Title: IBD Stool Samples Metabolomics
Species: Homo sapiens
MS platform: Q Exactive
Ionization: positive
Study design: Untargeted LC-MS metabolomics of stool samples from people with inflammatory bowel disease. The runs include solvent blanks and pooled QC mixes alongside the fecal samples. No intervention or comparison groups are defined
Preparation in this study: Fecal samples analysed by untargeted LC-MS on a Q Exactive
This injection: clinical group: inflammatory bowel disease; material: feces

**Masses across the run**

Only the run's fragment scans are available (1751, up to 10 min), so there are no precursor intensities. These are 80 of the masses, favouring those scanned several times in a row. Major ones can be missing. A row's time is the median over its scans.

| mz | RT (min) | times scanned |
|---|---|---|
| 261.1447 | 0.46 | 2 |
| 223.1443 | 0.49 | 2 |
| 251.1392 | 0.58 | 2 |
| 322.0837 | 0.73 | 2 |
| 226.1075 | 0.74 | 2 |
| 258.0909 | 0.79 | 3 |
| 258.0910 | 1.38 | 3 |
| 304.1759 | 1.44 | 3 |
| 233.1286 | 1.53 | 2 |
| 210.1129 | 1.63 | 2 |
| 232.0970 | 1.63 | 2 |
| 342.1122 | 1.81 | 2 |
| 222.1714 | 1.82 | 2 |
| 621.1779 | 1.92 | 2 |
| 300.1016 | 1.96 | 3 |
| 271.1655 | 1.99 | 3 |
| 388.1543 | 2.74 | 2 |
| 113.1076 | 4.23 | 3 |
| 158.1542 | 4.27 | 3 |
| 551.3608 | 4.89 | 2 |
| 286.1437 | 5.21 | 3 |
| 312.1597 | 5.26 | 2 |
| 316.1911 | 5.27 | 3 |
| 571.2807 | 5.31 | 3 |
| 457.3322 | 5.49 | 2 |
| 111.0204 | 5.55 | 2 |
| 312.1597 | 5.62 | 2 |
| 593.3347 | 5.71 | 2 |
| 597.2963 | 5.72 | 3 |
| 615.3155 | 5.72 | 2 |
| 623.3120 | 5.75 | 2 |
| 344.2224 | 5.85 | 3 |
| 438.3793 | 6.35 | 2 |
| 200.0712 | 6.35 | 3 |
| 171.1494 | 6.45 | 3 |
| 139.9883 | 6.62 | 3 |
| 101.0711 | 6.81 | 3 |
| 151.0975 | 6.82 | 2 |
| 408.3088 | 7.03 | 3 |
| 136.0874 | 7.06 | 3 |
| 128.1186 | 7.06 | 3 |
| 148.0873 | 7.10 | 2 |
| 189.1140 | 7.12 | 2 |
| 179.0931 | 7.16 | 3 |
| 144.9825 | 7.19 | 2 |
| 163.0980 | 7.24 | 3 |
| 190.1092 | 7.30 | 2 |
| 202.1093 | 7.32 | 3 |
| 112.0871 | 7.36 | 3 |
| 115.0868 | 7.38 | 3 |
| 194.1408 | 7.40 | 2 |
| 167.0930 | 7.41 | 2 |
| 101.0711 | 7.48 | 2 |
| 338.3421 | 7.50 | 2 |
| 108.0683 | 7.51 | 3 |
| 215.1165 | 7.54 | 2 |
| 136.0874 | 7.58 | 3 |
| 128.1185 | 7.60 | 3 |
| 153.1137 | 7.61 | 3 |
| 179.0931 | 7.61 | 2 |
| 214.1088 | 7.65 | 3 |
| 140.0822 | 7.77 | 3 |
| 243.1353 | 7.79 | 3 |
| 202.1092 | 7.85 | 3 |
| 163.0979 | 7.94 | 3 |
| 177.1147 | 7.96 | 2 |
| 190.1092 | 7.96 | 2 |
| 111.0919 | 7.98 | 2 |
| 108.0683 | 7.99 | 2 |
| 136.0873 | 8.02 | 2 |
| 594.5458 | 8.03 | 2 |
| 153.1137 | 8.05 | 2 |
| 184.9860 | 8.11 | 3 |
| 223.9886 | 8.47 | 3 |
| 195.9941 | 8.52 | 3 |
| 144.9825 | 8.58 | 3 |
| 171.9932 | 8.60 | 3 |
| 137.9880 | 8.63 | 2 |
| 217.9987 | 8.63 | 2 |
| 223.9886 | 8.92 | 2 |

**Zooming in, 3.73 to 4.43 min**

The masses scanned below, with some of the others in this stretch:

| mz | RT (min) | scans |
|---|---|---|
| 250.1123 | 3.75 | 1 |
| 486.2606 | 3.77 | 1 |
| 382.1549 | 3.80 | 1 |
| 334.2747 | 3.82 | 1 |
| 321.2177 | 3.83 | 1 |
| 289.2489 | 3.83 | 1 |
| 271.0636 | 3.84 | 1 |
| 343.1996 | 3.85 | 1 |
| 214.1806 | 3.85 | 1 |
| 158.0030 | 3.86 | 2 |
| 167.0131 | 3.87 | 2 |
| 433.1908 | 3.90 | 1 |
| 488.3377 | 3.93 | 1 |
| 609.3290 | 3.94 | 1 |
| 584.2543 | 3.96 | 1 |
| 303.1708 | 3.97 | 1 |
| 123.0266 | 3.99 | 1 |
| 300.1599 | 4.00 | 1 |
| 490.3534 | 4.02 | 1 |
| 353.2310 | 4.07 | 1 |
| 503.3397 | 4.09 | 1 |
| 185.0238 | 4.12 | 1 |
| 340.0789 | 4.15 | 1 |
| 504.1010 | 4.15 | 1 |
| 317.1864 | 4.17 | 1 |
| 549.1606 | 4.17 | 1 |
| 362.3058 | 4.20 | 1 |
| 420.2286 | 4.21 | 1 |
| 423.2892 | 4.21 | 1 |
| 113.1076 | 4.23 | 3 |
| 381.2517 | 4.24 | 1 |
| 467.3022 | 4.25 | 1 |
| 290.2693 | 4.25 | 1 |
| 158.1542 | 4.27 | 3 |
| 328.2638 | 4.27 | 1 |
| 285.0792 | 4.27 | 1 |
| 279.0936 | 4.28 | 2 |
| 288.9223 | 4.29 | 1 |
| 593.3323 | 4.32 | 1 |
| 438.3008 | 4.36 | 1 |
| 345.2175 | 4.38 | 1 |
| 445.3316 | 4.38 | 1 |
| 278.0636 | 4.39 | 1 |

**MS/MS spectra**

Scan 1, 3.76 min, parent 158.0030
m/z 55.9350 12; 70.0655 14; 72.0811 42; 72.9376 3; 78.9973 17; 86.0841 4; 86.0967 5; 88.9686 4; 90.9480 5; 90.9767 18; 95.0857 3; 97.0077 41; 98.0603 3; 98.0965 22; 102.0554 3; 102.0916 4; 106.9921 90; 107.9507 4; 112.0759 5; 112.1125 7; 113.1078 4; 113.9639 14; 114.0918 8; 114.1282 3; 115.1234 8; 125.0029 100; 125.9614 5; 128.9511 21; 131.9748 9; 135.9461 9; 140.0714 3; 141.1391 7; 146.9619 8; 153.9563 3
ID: Not annotated.

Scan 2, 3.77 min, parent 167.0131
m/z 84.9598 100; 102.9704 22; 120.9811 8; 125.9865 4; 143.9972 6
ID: Reads as inorganic or metal-containing ion. Estimated probability 0.80.

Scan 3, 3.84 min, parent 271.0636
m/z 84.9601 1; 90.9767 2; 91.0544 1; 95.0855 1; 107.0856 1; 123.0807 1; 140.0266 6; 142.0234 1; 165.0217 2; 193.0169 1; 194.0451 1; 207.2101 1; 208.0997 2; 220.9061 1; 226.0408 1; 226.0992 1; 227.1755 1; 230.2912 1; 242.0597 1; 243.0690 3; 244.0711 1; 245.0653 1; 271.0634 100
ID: Losses from the precursor: CO to 243.0690. Ranked ion formulas (unconfirmed): C15H12ClN2O+ 0.93. Top candidate: [M+H]+ of C15H11ClN2O. Assuming C15H12ClN2O+: fragments: 243.0690 C14H12ClN2+, 193.0169 C9H6ClN2O+, 165.0217 C8H6ClN2+, 140.0266 C7H7ClN+, 91.0544 C7H7+. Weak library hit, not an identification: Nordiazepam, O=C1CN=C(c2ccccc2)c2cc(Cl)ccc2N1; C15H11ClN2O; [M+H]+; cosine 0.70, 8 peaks.

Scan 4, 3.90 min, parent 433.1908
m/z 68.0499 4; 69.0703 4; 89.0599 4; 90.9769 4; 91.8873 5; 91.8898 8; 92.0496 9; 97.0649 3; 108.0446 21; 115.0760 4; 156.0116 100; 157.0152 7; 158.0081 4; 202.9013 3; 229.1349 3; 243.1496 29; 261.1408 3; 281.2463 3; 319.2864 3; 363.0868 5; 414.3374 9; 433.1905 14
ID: Likely formula C21H28N4O4S ([M+H]+, ion C21H29N4O4S+). Estimated probability 0.77.
Peak formulas, by exact mass:
- 68.0499 C4H6N+
- 92.0496 C6H6N+
- 108.0446 C6H6NO+
- 156.0116 C6H6NO2S+
- 243.1496 C15H19N2O+
- 433.1905 C21H29N4O4S+ (precursor)

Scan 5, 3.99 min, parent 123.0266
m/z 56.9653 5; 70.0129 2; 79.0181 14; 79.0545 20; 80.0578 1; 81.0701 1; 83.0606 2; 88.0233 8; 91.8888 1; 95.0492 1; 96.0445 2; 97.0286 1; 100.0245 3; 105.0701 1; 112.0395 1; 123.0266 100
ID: No annotation.

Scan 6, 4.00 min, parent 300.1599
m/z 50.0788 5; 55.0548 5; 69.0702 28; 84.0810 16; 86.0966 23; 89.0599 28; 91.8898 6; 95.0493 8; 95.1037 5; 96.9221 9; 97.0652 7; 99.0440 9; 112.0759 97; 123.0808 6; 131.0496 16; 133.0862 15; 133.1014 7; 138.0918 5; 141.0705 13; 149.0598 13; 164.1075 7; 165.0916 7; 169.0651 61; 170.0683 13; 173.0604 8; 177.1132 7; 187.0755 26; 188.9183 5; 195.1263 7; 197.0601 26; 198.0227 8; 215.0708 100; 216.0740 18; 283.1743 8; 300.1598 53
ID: Likely formula C18H21NO3 ([M+H]+, ion C18H22NO3+). Estimated probability 0.95.
Structure candidates for C18H21NO3 [M+H]+, most likely first:
- O=C(C=CC=CC=Cc1ccc(O)c(O)c1)N1CCCCC1: 45%
- O=C(CC=CC=Cc1ccc2c(c1)OCO2)N1CCCCC1: 9%
- not listed: 46%
Peak formulas, by exact mass:
- 55.0548 C4H7+
- 69.0702 C5H9+
- 84.0810 C5H10N+
- 86.0966 C5H12N+
- 95.0493 C6H7O+
- 97.0652 C6H9O+
- 99.0440 C5H7O2+
- 112.0759 C6H10NO+
- 123.0808 C8H11O+
- 131.0496 C9H7O+
- 133.1014 C10H13+
- 138.0918 C8H12NO+
- 141.0705 C11H9+
- 149.0598 C9H9O2+
- 164.1075 C10H14NO+
- 165.0916 C10H13O2+
- 169.0651 C12H9O+
- 173.0604 C11H9O2+
- 187.0755 C12H11O2+
- 197.0601 C13H9O2+
- 215.0708 C13H11O3+ (C5H11N lost)
- 300.1598 C18H22NO3+ (precursor)

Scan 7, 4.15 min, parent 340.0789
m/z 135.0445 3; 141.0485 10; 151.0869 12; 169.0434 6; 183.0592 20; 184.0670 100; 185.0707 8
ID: Ranked ion formulas (unconfirmed): C14H18N3O3S2+ 0.88. Top candidate: [M+H]+ of C14H17N3O3S2. Assuming C14H18N3O3S2+: assigned ions: 183.0592 C8H11N2OS+, 169.0434 C7H9N2OS+, 151.0869 C8H11N2O+, 141.0485 C6H9N2S+.

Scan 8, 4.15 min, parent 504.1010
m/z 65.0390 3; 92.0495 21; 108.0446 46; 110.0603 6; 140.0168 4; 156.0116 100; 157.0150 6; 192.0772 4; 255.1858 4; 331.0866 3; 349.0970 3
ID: Likely formula C21H21N5O6S2 ([M+H]+, ion C21H22N5O6S2+). Estimated probability 0.83. Likely class: Benzene and substituted derivatives.
Peak formulas, by exact mass:
- 92.0495 C6H6N+
- 108.0446 C6H6NO+
- 110.0603 C6H8NO+
- 140.0168 C6H6NOS+
- 156.0116 C6H6NO2S+

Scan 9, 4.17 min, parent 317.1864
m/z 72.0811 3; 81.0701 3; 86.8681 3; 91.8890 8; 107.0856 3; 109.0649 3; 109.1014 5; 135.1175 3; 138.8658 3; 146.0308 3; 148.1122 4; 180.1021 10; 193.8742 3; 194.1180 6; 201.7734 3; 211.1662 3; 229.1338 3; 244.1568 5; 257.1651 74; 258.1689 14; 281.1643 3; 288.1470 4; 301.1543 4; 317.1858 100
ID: Likely formula C18H24N2O3 ([M+H]+, ion C18H25N2O3+). Estimated probability 0.95. Likely class: Tetrapyrroles and derivatives.
Peak formulas, by exact mass:
- 72.0811 C4H10N+
- 81.0701 C6H9+
- 107.0856 C8H11+
- 109.0649 C7H9O+
- 109.1014 C8H13+
- 148.1122 C10H14N+
- 180.1021 C10H14NO2+
- 194.1180 C11H16NO2+
- 229.1338 C14H17N2O+ (C4H8O2 lost)
- 257.1651 C16H21N2O+ (C2H4O2 lost)
- 301.1543 C17H21N2O3+ (CH4 lost)
- 317.1858 C18H25N2O3+ (precursor)

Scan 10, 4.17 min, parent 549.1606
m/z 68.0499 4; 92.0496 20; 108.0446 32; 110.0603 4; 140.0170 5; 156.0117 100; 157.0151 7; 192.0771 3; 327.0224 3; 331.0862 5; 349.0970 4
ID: By mass alone: 108.0446 C6H6NO+, 92.0496 C6H6N+.

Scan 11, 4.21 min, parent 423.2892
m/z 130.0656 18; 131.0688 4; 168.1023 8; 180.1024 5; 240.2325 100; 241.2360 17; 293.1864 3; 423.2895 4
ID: Likely CCCCCCCCCCCC(=O)NCCC[N+](C)(C)CC(O)CS(=O)(=O)[O-] or a close isomer (C20H42N2O5S, [M+H]+). Estimated probability 0.75.
Peak formulas, by exact mass:
- 130.0656 C9H8N+
- 168.1023 C9H14NO2+
- 180.1024 C10H14NO2+
- 240.2325 C15H30NO+
- 423.2895 C20H43N2O5S+ (precursor)

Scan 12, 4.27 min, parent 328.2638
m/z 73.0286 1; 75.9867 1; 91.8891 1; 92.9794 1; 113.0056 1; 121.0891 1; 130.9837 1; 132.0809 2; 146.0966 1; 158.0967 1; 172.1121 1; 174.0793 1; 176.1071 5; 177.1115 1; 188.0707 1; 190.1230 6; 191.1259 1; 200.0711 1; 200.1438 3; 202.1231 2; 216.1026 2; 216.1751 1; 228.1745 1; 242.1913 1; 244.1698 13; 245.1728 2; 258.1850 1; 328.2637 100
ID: Composition C22H34NO+; not identified further. Estimated probability 0.99.
Peak formulas, by exact mass:
- 132.0809 C9H10N+
- 146.0966 C10H12N+
- 158.0967 C11H12N+
- 172.1121 C12H14N+
- 176.1071 C11H14NO+
- 190.1230 C12H16NO+
- 200.1438 C14H18N+
- 202.1231 C13H16NO+
- 216.1751 C15H22N+
- 228.1745 C16H22N+
- 242.1913 C17H24N+ (C5H10O lost)
- 244.1698 C16H22NO+ (C6H12 lost)
- 258.1850 C17H24NO+ (C5H10 lost)
- 328.2637 C22H34NO+ (precursor)

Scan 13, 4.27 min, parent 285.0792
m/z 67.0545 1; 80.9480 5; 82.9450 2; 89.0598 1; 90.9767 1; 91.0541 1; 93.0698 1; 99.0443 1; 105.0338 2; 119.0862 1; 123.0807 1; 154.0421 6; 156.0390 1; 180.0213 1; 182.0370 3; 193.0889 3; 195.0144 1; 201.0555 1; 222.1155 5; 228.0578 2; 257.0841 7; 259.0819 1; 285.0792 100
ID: Likely formula C16H13ClN2O ([M+H]+, ion C16H14ClN2O+). Estimated probability 0.98. Likely class: Benzodiazepines.
Peak formulas, by exact mass:
- 67.0545 C5H7+
- 91.0541 C7H7+
- 93.0698 C7H9+
- 105.0338 C7H5O+
- 119.0862 C9H11+
- 123.0807 C8H11O+
- 154.0421 C8H9ClN+
- 180.0213 C9H7ClNO+
- 182.0370 C9H9ClNO+
- 193.0889 C14H11N+•
- 222.1155 C15H14N2+•
- 228.0578 C14H11ClN+ (C2H3NO lost)
- 257.0841 C15H14ClN2+ (CO lost)
- 285.0792 C16H14ClN2O+ (precursor)

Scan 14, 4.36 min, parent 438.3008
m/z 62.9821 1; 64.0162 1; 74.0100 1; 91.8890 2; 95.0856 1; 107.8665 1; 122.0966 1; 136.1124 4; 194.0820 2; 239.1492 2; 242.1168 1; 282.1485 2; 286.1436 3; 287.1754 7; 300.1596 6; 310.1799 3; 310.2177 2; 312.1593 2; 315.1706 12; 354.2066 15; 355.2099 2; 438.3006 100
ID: Best ion formula, uncertain: C28H40NO3+. Estimated probability 0.69.
Structure candidates for C28H39NO3 [M+H]+, most likely first:
- CCCCCCCCc1ccc(N=Cc2ccc(C(=O)OCCC(C)CC)cc2O)cc1: 11%
- not listed: 89%
Peak formulas, by exact mass:
- 95.0856 C7H11+
- 122.0966 C8H12N+
- 136.1124 C9H14N+
- 194.0820 C10H12NO3+
- 282.1485 C18H20NO2+
- 286.1436 C17H20NO3+
- 300.1596 C18H22NO3+
- 310.1799 C20H24NO2+
- 310.2177 C21H28NO+
- 312.1593 C19H22NO3+
- 354.2066 C22H28NO3+ (C6H12 lost)
- 438.3006 C28H40NO3+ (precursor)

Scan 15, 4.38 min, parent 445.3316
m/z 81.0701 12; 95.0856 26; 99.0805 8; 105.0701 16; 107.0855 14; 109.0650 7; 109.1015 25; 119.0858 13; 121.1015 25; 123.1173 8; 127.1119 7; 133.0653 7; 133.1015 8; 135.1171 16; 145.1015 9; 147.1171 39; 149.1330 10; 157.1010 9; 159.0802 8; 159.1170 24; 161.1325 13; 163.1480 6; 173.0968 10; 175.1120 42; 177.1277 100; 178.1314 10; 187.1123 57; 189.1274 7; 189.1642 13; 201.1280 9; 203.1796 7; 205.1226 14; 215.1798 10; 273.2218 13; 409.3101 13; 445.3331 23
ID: Likely formula C28H44O4 ([M+H]+, ion C28H45O4+). Estimated probability 0.85.
Peak formulas, by exact mass:
- 81.0701 C6H9+
- 95.0856 C7H11+
- 99.0805 C6H11O+
- 105.0701 C8H9+
- 107.0855 C8H11+
- 109.0650 C7H9O+
- 109.1015 C8H13+
- 119.0858 C9H11+
- 121.1015 C9H13+
- 123.1173 C9H15+
- 127.1119 C8H15O+
- 133.0653 C9H9O+
- 133.1015 C10H13+
- 135.1171 C10H15+
- 145.1015 C11H13+
- 147.1171 C11H15+
- 149.1330 C11H17+
- 157.1010 C12H13+
- 159.0802 C11H11O+
- 159.1170 C12H15+
- 161.1325 C12H17+
- 163.1480 C12H19+
- 173.0968 C12H13O+
- 175.1120 C12H15O+
- 177.1277 C12H17O+
- 187.1123 C13H15O+
- 189.1274 C13H17O+
- 189.1642 C14H21+
- 201.1280 C14H17O+
- 203.1796 C15H23+
- 205.1226 C13H17O2+
- 215.1798 C16H23+
- 273.2218 C19H29O+
- 409.3101 C28H41O2+ (2 H2O lost)
- 445.3331 C28H45O4+ (precursor)

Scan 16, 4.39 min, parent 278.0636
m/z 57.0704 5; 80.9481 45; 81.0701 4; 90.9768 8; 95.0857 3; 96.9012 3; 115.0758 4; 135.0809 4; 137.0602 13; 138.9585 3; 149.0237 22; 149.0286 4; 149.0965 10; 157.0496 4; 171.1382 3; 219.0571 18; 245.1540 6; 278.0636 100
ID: By mass alone: 157.0496 C7H9O4+, 137.0602 C8H9O2+, 115.0758 C6H11O2+, 95.0857 C7H11+, 81.0701 C6H9+, 57.0704 C4H9+.

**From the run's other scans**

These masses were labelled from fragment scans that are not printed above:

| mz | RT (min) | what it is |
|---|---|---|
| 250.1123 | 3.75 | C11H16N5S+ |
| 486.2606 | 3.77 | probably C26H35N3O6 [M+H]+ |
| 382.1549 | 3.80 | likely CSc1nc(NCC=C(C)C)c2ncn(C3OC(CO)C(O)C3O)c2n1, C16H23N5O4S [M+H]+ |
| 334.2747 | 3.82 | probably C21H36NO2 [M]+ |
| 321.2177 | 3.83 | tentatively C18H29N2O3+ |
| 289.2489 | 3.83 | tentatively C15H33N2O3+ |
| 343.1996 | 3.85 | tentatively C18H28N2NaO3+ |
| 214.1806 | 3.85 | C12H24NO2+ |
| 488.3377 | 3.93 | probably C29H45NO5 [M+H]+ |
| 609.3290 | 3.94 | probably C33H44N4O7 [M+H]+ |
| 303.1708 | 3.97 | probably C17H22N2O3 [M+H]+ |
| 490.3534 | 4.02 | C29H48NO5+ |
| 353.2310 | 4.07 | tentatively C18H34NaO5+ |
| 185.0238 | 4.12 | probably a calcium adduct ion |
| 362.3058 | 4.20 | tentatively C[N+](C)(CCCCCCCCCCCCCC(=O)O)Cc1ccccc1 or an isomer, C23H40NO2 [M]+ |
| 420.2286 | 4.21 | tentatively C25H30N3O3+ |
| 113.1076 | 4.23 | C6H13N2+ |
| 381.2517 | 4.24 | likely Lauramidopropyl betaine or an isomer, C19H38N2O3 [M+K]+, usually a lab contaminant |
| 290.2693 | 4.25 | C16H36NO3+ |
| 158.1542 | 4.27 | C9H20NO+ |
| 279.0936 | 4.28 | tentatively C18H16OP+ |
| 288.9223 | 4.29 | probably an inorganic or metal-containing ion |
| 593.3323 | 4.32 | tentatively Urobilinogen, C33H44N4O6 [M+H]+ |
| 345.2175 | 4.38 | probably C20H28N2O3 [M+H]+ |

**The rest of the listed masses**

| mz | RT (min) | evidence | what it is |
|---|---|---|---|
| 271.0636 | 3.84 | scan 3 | no label |
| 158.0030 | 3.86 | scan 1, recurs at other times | no label (perhaps background, or a peak's tail) |
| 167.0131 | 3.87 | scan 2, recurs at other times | probably an inorganic or metal-containing ion (perhaps background, or a peak's tail) |
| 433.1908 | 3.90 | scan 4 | probably C21H28N4O4S [M+H]+ |
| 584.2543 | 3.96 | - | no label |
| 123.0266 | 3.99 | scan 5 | no label |
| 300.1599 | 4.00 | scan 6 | probably C18H21NO3 [M+H]+ |
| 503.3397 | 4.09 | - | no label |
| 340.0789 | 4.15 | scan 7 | no label |
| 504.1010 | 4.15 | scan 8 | probably C21H21N5O6S2 [M+H]+ |
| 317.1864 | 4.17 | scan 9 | probably C18H24N2O3 [M+H]+ |
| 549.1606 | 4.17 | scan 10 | no label |
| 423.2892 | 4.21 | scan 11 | likely CCCCCCCCCCCC(=O)NCCC[N+](C)(C)CC(O)CS(=O)(=O)[O-] or an isomer, C20H42N2O5S [M+H]+, usually a lab contaminant |
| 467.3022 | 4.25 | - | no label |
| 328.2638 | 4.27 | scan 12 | C22H34NO+ |
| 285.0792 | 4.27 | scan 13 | probably C16H13ClN2O [M+H]+ |
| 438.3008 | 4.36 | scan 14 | tentatively C28H40NO3+ |
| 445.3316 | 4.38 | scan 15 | probably C28H44O4 [M+H]+ |
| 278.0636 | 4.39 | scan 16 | no label |